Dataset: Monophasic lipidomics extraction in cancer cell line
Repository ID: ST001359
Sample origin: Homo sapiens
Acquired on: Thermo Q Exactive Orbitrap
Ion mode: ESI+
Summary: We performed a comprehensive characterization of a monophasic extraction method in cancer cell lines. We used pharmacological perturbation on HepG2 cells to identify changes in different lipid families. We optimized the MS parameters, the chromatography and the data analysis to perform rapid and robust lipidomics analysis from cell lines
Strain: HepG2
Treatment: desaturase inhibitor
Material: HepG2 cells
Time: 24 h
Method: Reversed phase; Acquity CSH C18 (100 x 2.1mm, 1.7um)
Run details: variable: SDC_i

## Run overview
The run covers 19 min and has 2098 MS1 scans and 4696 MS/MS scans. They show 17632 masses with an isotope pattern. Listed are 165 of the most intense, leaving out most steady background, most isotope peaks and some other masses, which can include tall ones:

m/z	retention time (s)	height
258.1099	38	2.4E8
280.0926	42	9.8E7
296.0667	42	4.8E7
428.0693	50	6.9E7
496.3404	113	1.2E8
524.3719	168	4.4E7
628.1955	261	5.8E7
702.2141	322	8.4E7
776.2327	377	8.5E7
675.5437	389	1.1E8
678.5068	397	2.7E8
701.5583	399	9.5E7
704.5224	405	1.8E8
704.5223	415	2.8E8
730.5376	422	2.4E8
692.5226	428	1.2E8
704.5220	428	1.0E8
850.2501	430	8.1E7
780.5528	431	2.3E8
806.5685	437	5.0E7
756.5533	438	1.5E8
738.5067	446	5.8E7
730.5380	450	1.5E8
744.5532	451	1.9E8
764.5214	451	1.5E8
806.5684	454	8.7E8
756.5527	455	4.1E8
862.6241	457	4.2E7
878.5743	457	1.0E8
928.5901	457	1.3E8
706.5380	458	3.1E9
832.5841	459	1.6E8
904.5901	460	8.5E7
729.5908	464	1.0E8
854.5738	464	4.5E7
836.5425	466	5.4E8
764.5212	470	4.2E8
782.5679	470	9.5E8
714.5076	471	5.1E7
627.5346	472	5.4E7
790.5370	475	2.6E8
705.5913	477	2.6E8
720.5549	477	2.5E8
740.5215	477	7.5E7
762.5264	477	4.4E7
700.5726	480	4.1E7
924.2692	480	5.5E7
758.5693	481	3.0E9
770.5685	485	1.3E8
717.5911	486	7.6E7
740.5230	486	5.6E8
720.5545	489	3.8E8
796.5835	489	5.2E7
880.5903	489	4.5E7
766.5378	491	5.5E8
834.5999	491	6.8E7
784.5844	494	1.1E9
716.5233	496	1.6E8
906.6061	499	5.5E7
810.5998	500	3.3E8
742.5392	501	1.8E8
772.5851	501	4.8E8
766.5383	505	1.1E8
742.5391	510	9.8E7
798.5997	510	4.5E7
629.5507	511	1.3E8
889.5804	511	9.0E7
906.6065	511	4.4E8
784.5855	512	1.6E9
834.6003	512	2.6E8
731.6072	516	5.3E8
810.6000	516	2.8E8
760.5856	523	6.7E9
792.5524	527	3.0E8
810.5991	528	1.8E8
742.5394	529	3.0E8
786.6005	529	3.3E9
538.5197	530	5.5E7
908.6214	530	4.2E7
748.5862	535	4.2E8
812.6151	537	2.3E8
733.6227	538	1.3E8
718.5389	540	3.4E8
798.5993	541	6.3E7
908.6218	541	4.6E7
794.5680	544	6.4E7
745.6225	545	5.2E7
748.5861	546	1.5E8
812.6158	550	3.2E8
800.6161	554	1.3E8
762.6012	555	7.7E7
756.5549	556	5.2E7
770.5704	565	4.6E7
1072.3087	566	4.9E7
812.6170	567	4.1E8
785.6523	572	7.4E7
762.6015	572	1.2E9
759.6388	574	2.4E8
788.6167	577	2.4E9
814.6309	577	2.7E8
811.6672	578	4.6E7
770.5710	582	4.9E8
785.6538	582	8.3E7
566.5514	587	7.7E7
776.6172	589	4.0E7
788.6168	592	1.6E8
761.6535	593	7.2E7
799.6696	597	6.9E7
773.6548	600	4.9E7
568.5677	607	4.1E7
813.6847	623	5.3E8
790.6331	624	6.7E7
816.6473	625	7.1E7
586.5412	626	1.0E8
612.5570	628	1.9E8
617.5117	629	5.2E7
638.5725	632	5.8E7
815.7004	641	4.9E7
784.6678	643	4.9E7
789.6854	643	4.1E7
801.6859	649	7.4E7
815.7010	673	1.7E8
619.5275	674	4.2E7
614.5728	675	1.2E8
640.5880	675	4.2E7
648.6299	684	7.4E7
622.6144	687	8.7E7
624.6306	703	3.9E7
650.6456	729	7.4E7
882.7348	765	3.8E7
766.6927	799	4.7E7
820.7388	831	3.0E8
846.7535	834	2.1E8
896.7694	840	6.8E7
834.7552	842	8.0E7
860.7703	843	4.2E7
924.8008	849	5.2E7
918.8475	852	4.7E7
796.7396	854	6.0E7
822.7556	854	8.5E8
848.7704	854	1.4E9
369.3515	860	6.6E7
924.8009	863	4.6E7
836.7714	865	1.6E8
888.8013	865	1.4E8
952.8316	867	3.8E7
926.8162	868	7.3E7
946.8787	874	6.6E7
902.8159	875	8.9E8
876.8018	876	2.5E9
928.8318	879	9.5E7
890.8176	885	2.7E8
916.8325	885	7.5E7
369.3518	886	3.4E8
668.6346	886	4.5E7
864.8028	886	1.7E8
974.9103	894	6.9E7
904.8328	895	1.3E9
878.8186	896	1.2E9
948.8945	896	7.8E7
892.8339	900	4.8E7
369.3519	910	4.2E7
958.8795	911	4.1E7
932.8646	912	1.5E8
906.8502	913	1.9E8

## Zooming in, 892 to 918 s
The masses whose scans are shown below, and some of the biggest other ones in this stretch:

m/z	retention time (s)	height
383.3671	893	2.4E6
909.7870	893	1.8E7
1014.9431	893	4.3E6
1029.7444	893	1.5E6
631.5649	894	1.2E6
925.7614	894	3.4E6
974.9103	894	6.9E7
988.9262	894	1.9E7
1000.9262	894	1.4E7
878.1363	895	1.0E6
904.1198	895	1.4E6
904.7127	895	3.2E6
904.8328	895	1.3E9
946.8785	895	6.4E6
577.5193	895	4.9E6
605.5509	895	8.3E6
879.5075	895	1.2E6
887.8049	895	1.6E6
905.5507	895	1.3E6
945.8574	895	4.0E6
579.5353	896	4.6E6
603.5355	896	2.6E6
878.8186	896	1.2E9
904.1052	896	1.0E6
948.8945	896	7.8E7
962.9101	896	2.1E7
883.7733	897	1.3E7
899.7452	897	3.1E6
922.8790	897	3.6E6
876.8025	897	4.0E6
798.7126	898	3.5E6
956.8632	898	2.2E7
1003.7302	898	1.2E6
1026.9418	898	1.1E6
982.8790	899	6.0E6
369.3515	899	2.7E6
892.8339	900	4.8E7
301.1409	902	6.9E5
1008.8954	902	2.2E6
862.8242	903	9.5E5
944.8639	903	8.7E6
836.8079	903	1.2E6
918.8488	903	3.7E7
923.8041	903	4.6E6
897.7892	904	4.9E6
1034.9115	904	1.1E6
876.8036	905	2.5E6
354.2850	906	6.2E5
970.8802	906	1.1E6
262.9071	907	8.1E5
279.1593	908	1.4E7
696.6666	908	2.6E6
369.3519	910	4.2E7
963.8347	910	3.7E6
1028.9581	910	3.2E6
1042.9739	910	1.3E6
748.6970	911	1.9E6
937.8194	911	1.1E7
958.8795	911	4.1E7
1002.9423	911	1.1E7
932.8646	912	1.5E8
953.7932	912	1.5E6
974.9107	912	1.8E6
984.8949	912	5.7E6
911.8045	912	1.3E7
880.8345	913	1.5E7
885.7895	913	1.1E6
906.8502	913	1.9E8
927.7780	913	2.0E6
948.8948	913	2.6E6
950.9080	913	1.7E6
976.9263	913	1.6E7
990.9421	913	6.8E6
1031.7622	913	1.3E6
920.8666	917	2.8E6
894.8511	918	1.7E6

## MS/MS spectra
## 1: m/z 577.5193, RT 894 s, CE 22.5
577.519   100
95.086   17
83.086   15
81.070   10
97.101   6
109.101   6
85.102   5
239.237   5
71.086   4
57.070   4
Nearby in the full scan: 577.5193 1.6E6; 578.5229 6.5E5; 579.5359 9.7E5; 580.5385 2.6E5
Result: Composition C37H69O4+; not identified further. Estimated probability 1.00.
Peak formulas, by exact mass: 57.070: C4H9+ | 71.086: C5H11+ | 81.070: C6H9+ | 83.086: C6H11+ | 85.102: C6H13+ | 95.086: C7H11+ | 97.101: C7H13+ | 109.101: C8H13+ | 239.237: C16H31O+ | 577.519: precursor

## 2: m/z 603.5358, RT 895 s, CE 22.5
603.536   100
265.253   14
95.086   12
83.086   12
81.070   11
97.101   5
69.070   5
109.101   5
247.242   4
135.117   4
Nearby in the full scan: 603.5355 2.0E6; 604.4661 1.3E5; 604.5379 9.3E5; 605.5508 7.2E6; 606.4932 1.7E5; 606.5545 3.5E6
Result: C39H71O4+; most likely C39H72O5 as [M+H-H2O]+. No structure assigned. Estimated probability 0.95.
Peak formulas, by exact mass: 69.070: C5H9+ | 81.070: C6H9+ | 83.086: C6H11+ | 95.086: C7H11+ | 97.101: C7H13+ | 109.101: C8H13+ | 135.117: C10H15+ | 247.242: C18H31+ | 265.253: C18H33O+ | 603.536: precursor

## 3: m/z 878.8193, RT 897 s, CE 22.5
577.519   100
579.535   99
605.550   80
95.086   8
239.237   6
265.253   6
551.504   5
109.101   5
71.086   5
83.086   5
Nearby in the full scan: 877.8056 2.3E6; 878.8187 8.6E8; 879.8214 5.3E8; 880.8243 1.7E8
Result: [M+NH4]+ of TG 52:1, C55H104O6 (rule-based lipid annotation).
Peak formulas, by exact mass: 71.086: C5H11+ | 83.086: C6H11+ | 95.086: C7H11+ | 109.101: C8H13+ | 239.237: C16H31O+ | 265.253: C18H33O+ | 551.504: C35H67O4+ | 577.519: C37H69O4+ | 579.535: C37H71O4+ | 605.550: C39H73O4+

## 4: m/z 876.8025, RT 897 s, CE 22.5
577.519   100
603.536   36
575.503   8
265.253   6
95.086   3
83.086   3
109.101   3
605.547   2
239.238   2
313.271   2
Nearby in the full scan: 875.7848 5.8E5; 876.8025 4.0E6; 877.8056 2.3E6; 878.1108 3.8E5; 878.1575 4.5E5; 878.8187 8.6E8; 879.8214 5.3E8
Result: triacylglycerol; TG 52:2; C55H102O6; [M+NH4]+. Sum composition; the individual chains are not resolved.
Peak formulas, by exact mass: 265.253: C18H33O+ | 575.503: C37H67O4+ | 577.519: C37H69O4+ | 603.536: C39H71O4+

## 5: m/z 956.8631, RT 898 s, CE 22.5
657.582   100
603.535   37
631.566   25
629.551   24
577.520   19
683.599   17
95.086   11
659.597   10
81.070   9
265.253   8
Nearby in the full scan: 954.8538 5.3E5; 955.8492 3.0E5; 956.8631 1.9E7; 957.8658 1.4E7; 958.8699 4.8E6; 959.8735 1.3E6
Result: Level 3: TG 58:4 | C61H110O6 | [M+NH4]+.
Peak formulas, by exact mass: 81.070: C6H9+ | 95.086: C7H11+ | 265.253: C18H33O+ | 577.520: C37H69O4+ | 603.535: C39H71O4+ | 629.551: C41H73O4+ | 631.566: C41H75O4+ | 657.582: C43H77O4+ | 659.597: C43H79O4+ | 683.599: C45H79O4+

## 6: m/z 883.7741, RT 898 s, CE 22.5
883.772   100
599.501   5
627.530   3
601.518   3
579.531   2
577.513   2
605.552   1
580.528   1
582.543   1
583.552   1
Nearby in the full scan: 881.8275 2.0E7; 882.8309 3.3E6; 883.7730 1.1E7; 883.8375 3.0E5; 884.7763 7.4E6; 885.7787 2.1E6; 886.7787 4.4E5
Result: Appears at about the same time as scan 3, and together they fit one molecule, C55H104O6, as [M+NH4]+ there and [M+Na]+ here. That would make the ion C55H104NaO6+.
Peak formulas, by exact mass: 579.531: C35H72NaO4+ | 599.501: C37H68NaO4+ | 605.552: C39H73O4+ | 627.530: C39H72NaO4+ | 883.772: precursor

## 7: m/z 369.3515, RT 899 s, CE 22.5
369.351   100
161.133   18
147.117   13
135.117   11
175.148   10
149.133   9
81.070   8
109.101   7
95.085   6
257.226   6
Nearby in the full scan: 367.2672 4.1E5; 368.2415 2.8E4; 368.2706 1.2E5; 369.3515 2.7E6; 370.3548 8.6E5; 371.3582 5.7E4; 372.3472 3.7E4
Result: Composition C27H45+; not identified further. Estimated probability 1.00.
Peak formulas, by exact mass: 81.070: C6H9+ | 95.085: C7H11+ | 109.101: C8H13+ | 135.117: C10H15+ | 147.117: C11H15+ | 149.133: C11H17+ | 161.133: C12H17+ | 175.148: C13H19+ | 257.226: C19H29+ | 369.351: precursor

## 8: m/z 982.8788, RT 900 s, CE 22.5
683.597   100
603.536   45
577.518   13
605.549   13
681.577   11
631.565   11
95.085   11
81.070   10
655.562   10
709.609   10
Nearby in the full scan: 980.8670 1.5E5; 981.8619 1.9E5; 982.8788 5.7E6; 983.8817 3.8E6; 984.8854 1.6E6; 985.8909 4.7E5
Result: Lipid: TG 60:5 (C63H112O6, [M+NH4]+).
Peak formulas, by exact mass: 81.070: C6H9+ | 95.085: C7H11+ | 577.518: C37H69O4+ | 603.536: C39H71O4+ | 605.549: C39H73O4+ | 631.565: C41H75O4+ | 681.577: C45H77O4+ | 683.597: C45H79O4+ | 709.609: C47H81O4+

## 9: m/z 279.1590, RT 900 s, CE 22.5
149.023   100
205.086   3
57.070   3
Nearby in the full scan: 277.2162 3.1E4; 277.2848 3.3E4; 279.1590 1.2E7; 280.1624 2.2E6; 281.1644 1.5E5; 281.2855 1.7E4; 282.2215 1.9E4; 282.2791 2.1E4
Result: C16H23O4+; most likely C16H22O4 as [M+H]+. No structure assigned. Estimated probability 0.77.
Peak formulas, by exact mass: 149.023: C8H5O3+
Candidates for C16H22O4 [M+H]+, with the chance of each: Dibutyl phthalate, CCCCOC(=O)c1ccccc1C(=O)OCCCC (44%) | Diisobutyl phthalate, CC(C)COC(=O)c1ccccc1C(=O)OCC(C)C (10%) | Butyl isobutyl phthalate, CCCCOC(=O)c1ccccc1C(=O)OCC(C)C (6%) | Octyl hydrogen phthalate, CCCCCCCCOC(=O)c1ccccc1C(=O)O (6%) | not listed (34%)

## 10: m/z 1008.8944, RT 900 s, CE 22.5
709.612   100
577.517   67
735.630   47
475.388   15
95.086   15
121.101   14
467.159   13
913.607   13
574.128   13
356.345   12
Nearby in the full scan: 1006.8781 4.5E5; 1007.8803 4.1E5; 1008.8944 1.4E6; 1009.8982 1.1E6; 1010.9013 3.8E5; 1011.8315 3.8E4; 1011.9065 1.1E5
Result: C65H118NO6+; most likely C65H114O6 as [M+NH4]+. No structure assigned. Estimated probability 1.00. Likely class: Glycerolipids.
Peak formulas, by exact mass: 95.086: C7H11+ | 121.101: C9H13+ | 356.345: C26H44+• | 577.517: C37H69O4+ | 709.612: C47H81O4+ | 735.630: C49H83O4+

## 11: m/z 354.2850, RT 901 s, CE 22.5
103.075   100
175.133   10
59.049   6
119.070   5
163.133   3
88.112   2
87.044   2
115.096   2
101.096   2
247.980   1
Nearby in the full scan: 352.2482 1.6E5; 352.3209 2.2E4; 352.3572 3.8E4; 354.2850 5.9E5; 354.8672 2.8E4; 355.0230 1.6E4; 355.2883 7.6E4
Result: C17H40NO6+; most likely C17H36O6 as [M+NH4]+. No structure assigned. Estimated probability 0.93.
Peak formulas, by exact mass: 59.049: C3H7O+ | 103.075: C5H11O2+ | 119.070: C5H11O3+ | 175.133: C9H19O3+
Candidates for C17H36O6 [M+NH4]+, with the chance of each: CCCCOCCOCCOCOCCOCCOCCCC (24%) | not listed (76%)

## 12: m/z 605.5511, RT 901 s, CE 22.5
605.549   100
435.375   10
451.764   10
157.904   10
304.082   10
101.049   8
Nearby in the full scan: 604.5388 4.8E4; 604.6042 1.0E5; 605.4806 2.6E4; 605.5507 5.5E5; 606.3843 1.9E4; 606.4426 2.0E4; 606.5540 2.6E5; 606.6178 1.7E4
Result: Elutes with scan 3, whose fragments include this mass, so it may be a piece broken off in the ion source. Without that clue: Ion formula probably C39H73O4+. This scan alone may not settle the call.

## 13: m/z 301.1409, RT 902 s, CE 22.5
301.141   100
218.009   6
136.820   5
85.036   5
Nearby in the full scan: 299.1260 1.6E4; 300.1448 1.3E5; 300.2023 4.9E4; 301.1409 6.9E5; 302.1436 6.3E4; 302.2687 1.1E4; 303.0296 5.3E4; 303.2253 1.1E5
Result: Composition C16H22NaO4+; not identified further. Another ion of the same compound would help confirm this.

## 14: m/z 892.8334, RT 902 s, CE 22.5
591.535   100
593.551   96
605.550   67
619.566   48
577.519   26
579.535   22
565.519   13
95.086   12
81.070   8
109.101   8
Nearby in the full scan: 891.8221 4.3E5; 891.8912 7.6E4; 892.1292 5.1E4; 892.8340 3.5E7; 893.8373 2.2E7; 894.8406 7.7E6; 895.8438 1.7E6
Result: Level 3: TG 53:1 | C56H106O6 | [M+NH4]+. Only the total of carbons and double bonds is known.
Peak formulas, by exact mass: 81.070: C6H9+ | 95.086: C7H11+ | 109.101: C8H13+ | 565.519: C36H69O4+ | 577.519: C37H69O4+ | 579.535: C37H71O4+ | 591.535: C38H71O4+ | 593.551: C38H73O4+ | 605.550: C39H73O4+ | 619.566: C40H75O4+

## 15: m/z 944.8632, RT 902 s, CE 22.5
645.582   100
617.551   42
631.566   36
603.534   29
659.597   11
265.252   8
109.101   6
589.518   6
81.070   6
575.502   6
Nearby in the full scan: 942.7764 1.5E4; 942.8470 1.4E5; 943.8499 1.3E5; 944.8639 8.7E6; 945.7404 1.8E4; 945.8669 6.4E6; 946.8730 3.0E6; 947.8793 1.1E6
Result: Level 3: TG 57:3 | C60H110O6 | [M+NH4]+.
Peak formulas, by exact mass: 81.070: C6H9+ | 109.101: C8H13+ | 265.252: C18H33O+ | 575.502: C37H67O4+ | 589.518: C38H69O4+ | 603.534: C39H71O4+ | 617.551: C40H73O4+ | 631.566: C41H75O4+ | 645.582: C42H77O4+ | 659.597: C43H79O4+

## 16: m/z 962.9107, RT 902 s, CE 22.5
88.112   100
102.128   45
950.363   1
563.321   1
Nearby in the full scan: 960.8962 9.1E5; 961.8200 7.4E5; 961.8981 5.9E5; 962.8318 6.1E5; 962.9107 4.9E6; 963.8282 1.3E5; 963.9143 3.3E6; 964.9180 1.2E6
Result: Ion formula probably C61H120NO6+. Estimated probability 0.80.

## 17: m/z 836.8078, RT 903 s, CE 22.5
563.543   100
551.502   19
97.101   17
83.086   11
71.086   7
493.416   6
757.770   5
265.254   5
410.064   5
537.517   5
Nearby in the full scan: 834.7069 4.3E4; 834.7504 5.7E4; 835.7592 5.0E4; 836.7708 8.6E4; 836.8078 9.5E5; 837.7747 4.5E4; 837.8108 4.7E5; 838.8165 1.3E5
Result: C53H106NO5+; most likely C53H102O5 as [M+NH4]+. No structure assigned. Estimated probability 1.00.
Peak formulas, by exact mass: 71.086: C5H11+ | 83.086: C6H11+ | 97.101: C7H13+ | 265.254: C18H33O+ | 551.502: C35H67O4+ | 563.543: C37H71O3+

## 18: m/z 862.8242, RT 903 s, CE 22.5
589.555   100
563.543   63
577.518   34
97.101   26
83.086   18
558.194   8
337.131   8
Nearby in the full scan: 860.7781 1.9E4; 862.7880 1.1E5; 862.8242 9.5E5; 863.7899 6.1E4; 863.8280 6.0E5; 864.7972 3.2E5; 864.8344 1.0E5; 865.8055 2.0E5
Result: C55H108NO5+; most likely C55H104O5 as [M+NH4]+. No structure assigned. Estimated probability 0.94.
Peak formulas, by exact mass: 83.086: C6H11+ | 97.101: C7H13+ | 563.543: C37H71O3+ | 577.518: C37H69O4+ | 589.555: C39H73O3+

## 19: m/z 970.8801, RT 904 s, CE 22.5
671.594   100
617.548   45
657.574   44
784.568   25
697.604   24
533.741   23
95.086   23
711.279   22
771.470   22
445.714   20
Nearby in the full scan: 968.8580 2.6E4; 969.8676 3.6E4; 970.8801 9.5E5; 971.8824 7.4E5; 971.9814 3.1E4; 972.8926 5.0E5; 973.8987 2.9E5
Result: Composition C62H116NO6+; not identified further. Estimated probability 0.97.
Peak formulas, by exact mass: 95.086: C7H11+ | 617.548: C40H73O4+ | 671.594: C44H79O4+ | 697.604: C45H79NO4+•

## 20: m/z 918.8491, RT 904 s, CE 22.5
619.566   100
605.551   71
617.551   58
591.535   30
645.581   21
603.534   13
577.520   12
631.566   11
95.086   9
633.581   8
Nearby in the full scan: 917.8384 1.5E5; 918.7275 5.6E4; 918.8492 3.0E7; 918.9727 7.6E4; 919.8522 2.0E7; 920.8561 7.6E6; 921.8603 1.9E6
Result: Lipid: TG 55:2 (C58H108O6, [M+NH4]+). Sum composition; the individual chains are not resolved.
Peak formulas, by exact mass: 95.086: C7H11+ | 577.520: C37H69O4+ | 591.535: C38H71O4+ | 603.534: C39H71O4+ | 605.551: C39H73O4+ | 617.551: C40H73O4+ | 619.566: C40H75O4+ | 631.566: C41H75O4+ | 633.581: C41H77O4+ | 645.581: C42H77O4+

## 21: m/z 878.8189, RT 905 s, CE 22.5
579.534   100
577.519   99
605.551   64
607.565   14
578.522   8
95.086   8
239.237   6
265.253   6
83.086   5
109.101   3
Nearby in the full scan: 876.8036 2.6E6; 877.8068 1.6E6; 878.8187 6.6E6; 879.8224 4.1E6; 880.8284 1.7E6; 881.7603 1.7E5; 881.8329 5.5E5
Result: triacylglycerol; TG 52:1; C55H104O6; [M+NH4]+.
Peak formulas, by exact mass: 83.086: C6H11+ | 95.086: C7H11+ | 239.237: C16H31O+ | 265.253: C18H33O+ | 577.519: C37H69O4+ | 579.534: C37H71O4+ | 605.551: C39H73O4+ | 607.565: C39H75O4+

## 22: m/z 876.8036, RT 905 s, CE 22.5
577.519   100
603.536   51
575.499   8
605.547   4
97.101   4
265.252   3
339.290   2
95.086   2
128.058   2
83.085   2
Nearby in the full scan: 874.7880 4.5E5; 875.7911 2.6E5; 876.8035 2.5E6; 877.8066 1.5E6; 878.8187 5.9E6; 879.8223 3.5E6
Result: triacylglycerol; TG 52:2; C55H102O6; [M+NH4]+. Only the total of carbons and double bonds is known.
Peak formulas, by exact mass: 577.519: C37H69O4+ | 603.536: C39H71O4+

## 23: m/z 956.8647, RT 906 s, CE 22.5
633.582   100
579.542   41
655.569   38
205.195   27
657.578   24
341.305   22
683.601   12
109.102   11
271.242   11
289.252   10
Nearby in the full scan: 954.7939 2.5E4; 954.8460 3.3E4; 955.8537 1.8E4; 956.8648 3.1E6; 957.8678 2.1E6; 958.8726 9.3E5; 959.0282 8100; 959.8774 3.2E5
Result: C61H114NO6+; most likely C61H110O6 as [M+NH4]+. No structure assigned. Estimated probability 0.98. Likely class: Glycerolipids.
Peak formulas, by exact mass: 109.102: C8H13+ | 205.195: C15H25+ | 271.242: C20H31+ | 289.252: C20H33O+ | 341.305: C21H41O3+ | 633.582: C41H77O4+ | 655.569: C43H75O4+ | 657.578: C43H77O4+ | 683.601: C45H79O4+

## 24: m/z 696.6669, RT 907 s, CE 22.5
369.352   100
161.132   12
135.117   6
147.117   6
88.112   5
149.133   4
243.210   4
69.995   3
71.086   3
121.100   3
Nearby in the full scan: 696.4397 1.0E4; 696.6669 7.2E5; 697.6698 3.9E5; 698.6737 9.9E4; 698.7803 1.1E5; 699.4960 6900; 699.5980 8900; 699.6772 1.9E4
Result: cholesteryl ester; CE 20:1; C47H82O2; [M+NH4]+.
Peak formulas, by exact mass: 88.112: C5H14N+ | 135.117: C10H15+ | 147.117: C11H15+ | 149.133: C11H17+ | 161.132: C12H17+ | 369.352: C27H45+

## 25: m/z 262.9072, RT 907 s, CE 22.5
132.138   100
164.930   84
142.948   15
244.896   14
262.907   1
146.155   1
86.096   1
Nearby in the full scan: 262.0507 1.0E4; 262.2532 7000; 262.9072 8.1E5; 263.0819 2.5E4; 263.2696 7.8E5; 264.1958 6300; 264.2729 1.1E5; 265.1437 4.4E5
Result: Reads as inorganic or metal-containing ion. Estimated probability 0.80. The spectrum may be mixed.

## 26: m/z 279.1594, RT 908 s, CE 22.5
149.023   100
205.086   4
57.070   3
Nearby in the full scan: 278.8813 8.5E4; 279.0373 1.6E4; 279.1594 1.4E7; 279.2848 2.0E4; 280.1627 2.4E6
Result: C16H23O4+; most likely C16H22O4 as [M+H]+. No structure assigned. Estimated probability 0.76. Likely class: Benzene and substituted derivatives.
Peak formulas, by exact mass: 149.023: C8H5O3+
Candidates for C16H22O4 [M+H]+, with the chance of each: Dibutyl phthalate, CCCCOC(=O)c1ccccc1C(=O)OCCCC (44%) | Diisobutyl phthalate, CC(C)COC(=O)c1ccccc1C(=O)OCC(C)C (7%) | Butyl isobutyl phthalate, CCCCOC(=O)c1ccccc1C(=O)OCC(C)C (6%) | Octyl hydrogen phthalate, CCCCCCCCOC(=O)c1ccccc1C(=O)O (4%) | not listed (39%)

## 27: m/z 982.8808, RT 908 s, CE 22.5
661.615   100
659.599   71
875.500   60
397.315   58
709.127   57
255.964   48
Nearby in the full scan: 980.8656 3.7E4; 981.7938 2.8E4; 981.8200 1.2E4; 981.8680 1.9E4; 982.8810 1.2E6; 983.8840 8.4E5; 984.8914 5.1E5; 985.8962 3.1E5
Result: C63H116NO6+; most likely C63H112O6 as [M+NH4]+. No structure assigned.

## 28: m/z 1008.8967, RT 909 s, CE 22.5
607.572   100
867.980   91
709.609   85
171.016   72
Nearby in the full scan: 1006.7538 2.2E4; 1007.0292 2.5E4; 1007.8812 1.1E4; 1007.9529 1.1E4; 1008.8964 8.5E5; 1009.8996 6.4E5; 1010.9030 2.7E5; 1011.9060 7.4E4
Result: Ion formula probably C65H118NO6+. Estimated probability 0.84.
Peak formulas, by exact mass: 171.016: C6H5NO5+• | 607.572: C42H73NO+• | 709.609: C47H81O4+

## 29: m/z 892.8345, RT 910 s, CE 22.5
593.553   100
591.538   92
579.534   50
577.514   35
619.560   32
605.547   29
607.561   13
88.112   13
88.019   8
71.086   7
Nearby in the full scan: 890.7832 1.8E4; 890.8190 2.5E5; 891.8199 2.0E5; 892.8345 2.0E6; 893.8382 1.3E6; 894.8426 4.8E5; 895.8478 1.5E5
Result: Composition C56H110NO6+; not identified further. Estimated probability 1.00.
Peak formulas, by exact mass: 71.086: C5H11+ | 579.534: C37H71O4+ | 591.538: C38H71O4+ | 593.553: C38H73O4+ | 605.547: C39H73O4+

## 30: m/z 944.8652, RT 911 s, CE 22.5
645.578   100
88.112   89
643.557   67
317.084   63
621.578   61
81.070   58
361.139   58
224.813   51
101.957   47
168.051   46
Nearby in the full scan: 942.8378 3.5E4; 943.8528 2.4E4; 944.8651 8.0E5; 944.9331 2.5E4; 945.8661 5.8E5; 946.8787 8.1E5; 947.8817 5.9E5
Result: Ion formula probably C60H114NO6+. Estimated probability 0.80.
Peak formulas, by exact mass: 81.070: C6H9+ | 168.051: C4H10NO6+ | 621.578: C40H77O4+ | 643.557: C41H73NO4+•

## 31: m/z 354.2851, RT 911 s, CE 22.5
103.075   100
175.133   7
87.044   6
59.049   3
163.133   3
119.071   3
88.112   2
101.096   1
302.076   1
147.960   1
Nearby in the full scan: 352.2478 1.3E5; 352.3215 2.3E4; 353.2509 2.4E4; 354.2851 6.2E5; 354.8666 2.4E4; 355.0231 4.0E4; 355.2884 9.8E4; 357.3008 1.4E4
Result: C17H40NO6+; most likely C17H36O6 as [M+NH4]+. No structure assigned. Estimated probability 0.93. Likely class: Organooxygen compounds.
Peak formulas, by exact mass: 87.044: C4H7O2+ | 103.075: C5H11O2+ | 175.133: C9H19O3+
Candidates for C17H36O6 [M+NH4]+, with the chance of each: CCCCOCCOCCOCOCCOCCOCCCC (24%) | not listed (76%)

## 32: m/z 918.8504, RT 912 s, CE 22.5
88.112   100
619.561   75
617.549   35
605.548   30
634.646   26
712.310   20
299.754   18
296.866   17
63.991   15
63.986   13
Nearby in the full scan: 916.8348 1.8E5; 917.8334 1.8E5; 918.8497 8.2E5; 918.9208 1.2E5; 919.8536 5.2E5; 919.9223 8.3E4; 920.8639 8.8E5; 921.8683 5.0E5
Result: Composition C58H112NO6+; not identified further. Estimated probability 0.92.
Peak formulas, by exact mass: 605.548: C39H73O4+ | 617.549: C40H73O4+ | 634.646: C42H84NO2+

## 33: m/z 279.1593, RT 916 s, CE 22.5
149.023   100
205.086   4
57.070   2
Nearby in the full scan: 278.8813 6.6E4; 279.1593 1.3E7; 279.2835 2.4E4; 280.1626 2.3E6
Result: C16H23O4+; most likely C16H22O4 as [M+H]+. No structure assigned. Estimated probability 0.72.
Peak formulas, by exact mass: 149.023: C8H5O3+
Candidates for C16H22O4 [M+H]+, with the chance of each: Dibutyl phthalate, CCCCOC(=O)c1ccccc1C(=O)OCCCC (44%) | Diisobutyl phthalate, CC(C)COC(=O)c1ccccc1C(=O)OCC(C)C (6%) | Butyl isobutyl phthalate, CCCCOC(=O)c1ccccc1C(=O)OCC(C)C (6%) | Octyl hydrogen phthalate, CCCCCCCCOC(=O)c1ccccc1C(=O)O (4%) | not listed (40%)

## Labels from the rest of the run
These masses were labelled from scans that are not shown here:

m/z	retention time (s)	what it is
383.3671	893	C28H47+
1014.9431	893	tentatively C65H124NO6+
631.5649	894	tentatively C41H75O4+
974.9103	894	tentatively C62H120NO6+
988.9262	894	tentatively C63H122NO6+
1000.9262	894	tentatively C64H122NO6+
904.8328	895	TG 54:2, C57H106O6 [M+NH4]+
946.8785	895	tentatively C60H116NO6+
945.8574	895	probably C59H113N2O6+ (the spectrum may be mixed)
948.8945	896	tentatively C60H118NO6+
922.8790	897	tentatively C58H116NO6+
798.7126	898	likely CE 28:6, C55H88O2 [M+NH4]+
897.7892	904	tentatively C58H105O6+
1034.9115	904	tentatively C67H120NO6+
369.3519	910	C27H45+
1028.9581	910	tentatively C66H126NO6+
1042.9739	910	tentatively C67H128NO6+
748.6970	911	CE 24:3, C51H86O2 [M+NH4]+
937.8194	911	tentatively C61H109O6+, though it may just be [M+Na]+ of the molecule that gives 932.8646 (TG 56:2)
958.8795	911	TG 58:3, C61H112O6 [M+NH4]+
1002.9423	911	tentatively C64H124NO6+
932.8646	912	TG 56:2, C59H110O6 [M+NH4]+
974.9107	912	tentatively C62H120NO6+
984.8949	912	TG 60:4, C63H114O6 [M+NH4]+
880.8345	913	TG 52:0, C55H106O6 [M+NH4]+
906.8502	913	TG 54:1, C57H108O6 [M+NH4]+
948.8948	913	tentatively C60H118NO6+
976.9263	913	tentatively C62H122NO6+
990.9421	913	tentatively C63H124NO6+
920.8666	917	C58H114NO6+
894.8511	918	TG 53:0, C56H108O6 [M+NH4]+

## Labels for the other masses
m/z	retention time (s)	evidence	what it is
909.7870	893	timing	probably [M+Na]+ of the molecule that gives 904.8328 (TG 54:2)
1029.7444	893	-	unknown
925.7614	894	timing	probably [M+K]+ of the molecule that gives 904.8328 (TG 54:2)
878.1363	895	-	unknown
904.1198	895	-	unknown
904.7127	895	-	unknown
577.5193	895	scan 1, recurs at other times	C37H69O4+ (perhaps background, or a peak's tail)
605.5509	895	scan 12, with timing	C39H73O4+, probably an in-source fragment of the molecule that gives 878.8186 (TG 52:1)
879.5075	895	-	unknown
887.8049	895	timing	probably [M+H]+ of the molecule that gives 904.8328 (TG 54:2)
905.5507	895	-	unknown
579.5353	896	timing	probably an in-source fragment of the molecule that gives 878.8186 (TG 52:1)
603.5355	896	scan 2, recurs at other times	probably C39H72O5 [M+H-H2O]+ (perhaps background, or a peak's tail)
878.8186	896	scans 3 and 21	TG 52:1, C55H104O6 [M+NH4]+
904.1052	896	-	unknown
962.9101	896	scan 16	tentatively C61H120NO6+
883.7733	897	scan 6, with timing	probably [M+Na]+ of the molecule that gives 878.8186 (TG 52:1)
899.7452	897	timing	probably [M+K]+ of the molecule that gives 878.8186 (TG 52:1)
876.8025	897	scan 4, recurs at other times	TG 52:2, C55H102O6 [M+NH4]+ (perhaps background, or a peak's tail)
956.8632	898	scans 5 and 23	TG 58:4, C61H110O6 [M+NH4]+
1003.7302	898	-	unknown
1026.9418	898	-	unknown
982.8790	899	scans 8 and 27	TG 60:5, C63H112O6 [M+NH4]+
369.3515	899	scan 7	C27H45+
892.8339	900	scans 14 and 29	TG 53:1, C56H106O6 [M+NH4]+
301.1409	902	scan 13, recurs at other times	probably C16H22NaO4+ (perhaps background, or a peak's tail)
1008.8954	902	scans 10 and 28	probably C65H114O6 [M+NH4]+
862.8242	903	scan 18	probably C55H104O5 [M+NH4]+
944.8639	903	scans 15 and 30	TG 57:3, C60H110O6 [M+NH4]+
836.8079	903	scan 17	probably C53H102O5 [M+NH4]+
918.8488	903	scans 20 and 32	TG 55:2, C58H108O6 [M+NH4]+
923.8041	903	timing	probably [M+Na]+ of the molecule that gives 918.8488 (TG 55:2)
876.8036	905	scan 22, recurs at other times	TG 52:2, C55H102O6 [M+NH4]+ (perhaps background, or a peak's tail)
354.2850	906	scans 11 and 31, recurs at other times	probably C17H36O6 [M+NH4]+ (perhaps background, or a peak's tail)
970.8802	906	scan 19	C62H116NO6+
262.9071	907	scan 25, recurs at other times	probably an inorganic or metal-containing ion (perhaps background, or a peak's tail)
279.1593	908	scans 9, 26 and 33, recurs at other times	probably C16H22O4 [M+H]+ (perhaps background, or a peak's tail)
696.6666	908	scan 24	CE 20:1, C47H82O2 [M+NH4]+
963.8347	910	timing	probably [M+Na]+ of the molecule that gives 958.8795 (TG 58:3)
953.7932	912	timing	probably [M+K]+ of the molecule that gives 932.8646 (TG 56:2)
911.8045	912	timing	probably [M+Na]+ of the molecule that gives 906.8502 (TG 54:1)
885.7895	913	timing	probably [M+Na]+ of the molecule that gives 880.8345 (TG 52:0)
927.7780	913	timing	probably [M+K]+ of the molecule that gives 906.8502 (TG 54:1)
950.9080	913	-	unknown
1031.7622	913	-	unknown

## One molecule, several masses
- At 895 s, 4 masses probably come from one molecule, TG 54:2 (C57H106O6): 904.8328 [M+NH4]+, 887.8049 [M+H]+, 909.7870 [M+Na]+ and 925.7614 [M+K]+.
- At 896 s, 5 masses probably come from one molecule, TG 52:1 (C55H104O6): 878.8186 [M+NH4]+, 883.7733 [M+Na]+, 899.7452 [M+K]+, 579.5353 fragment and 605.5509 fragment.
- At 903 s, 2 masses probably come from one molecule, TG 55:2 (C58H108O6): 918.8488 [M+NH4]+ and 923.8041 [M+Na]+.
- At 911 s, 2 masses probably come from one molecule, TG 58:3 (C61H112O6): 958.8795 [M+NH4]+ and 963.8347 [M+Na]+.
- At 912 s, 2 masses probably come from one molecule, TG 56:2 (C59H110O6): 932.8646 [M+NH4]+ and 953.7932 [M+K]+.
- At 913 s, 3 masses probably come from one molecule, TG 54:1 (C57H108O6): 906.8502 [M+NH4]+, 911.8045 [M+Na]+ and 927.7780 [M+K]+.
- At 913 s, 2 masses probably come from one molecule, TG 52:0 (C55H106O6): 880.8345 [M+NH4]+ and 885.7895 [M+Na]+.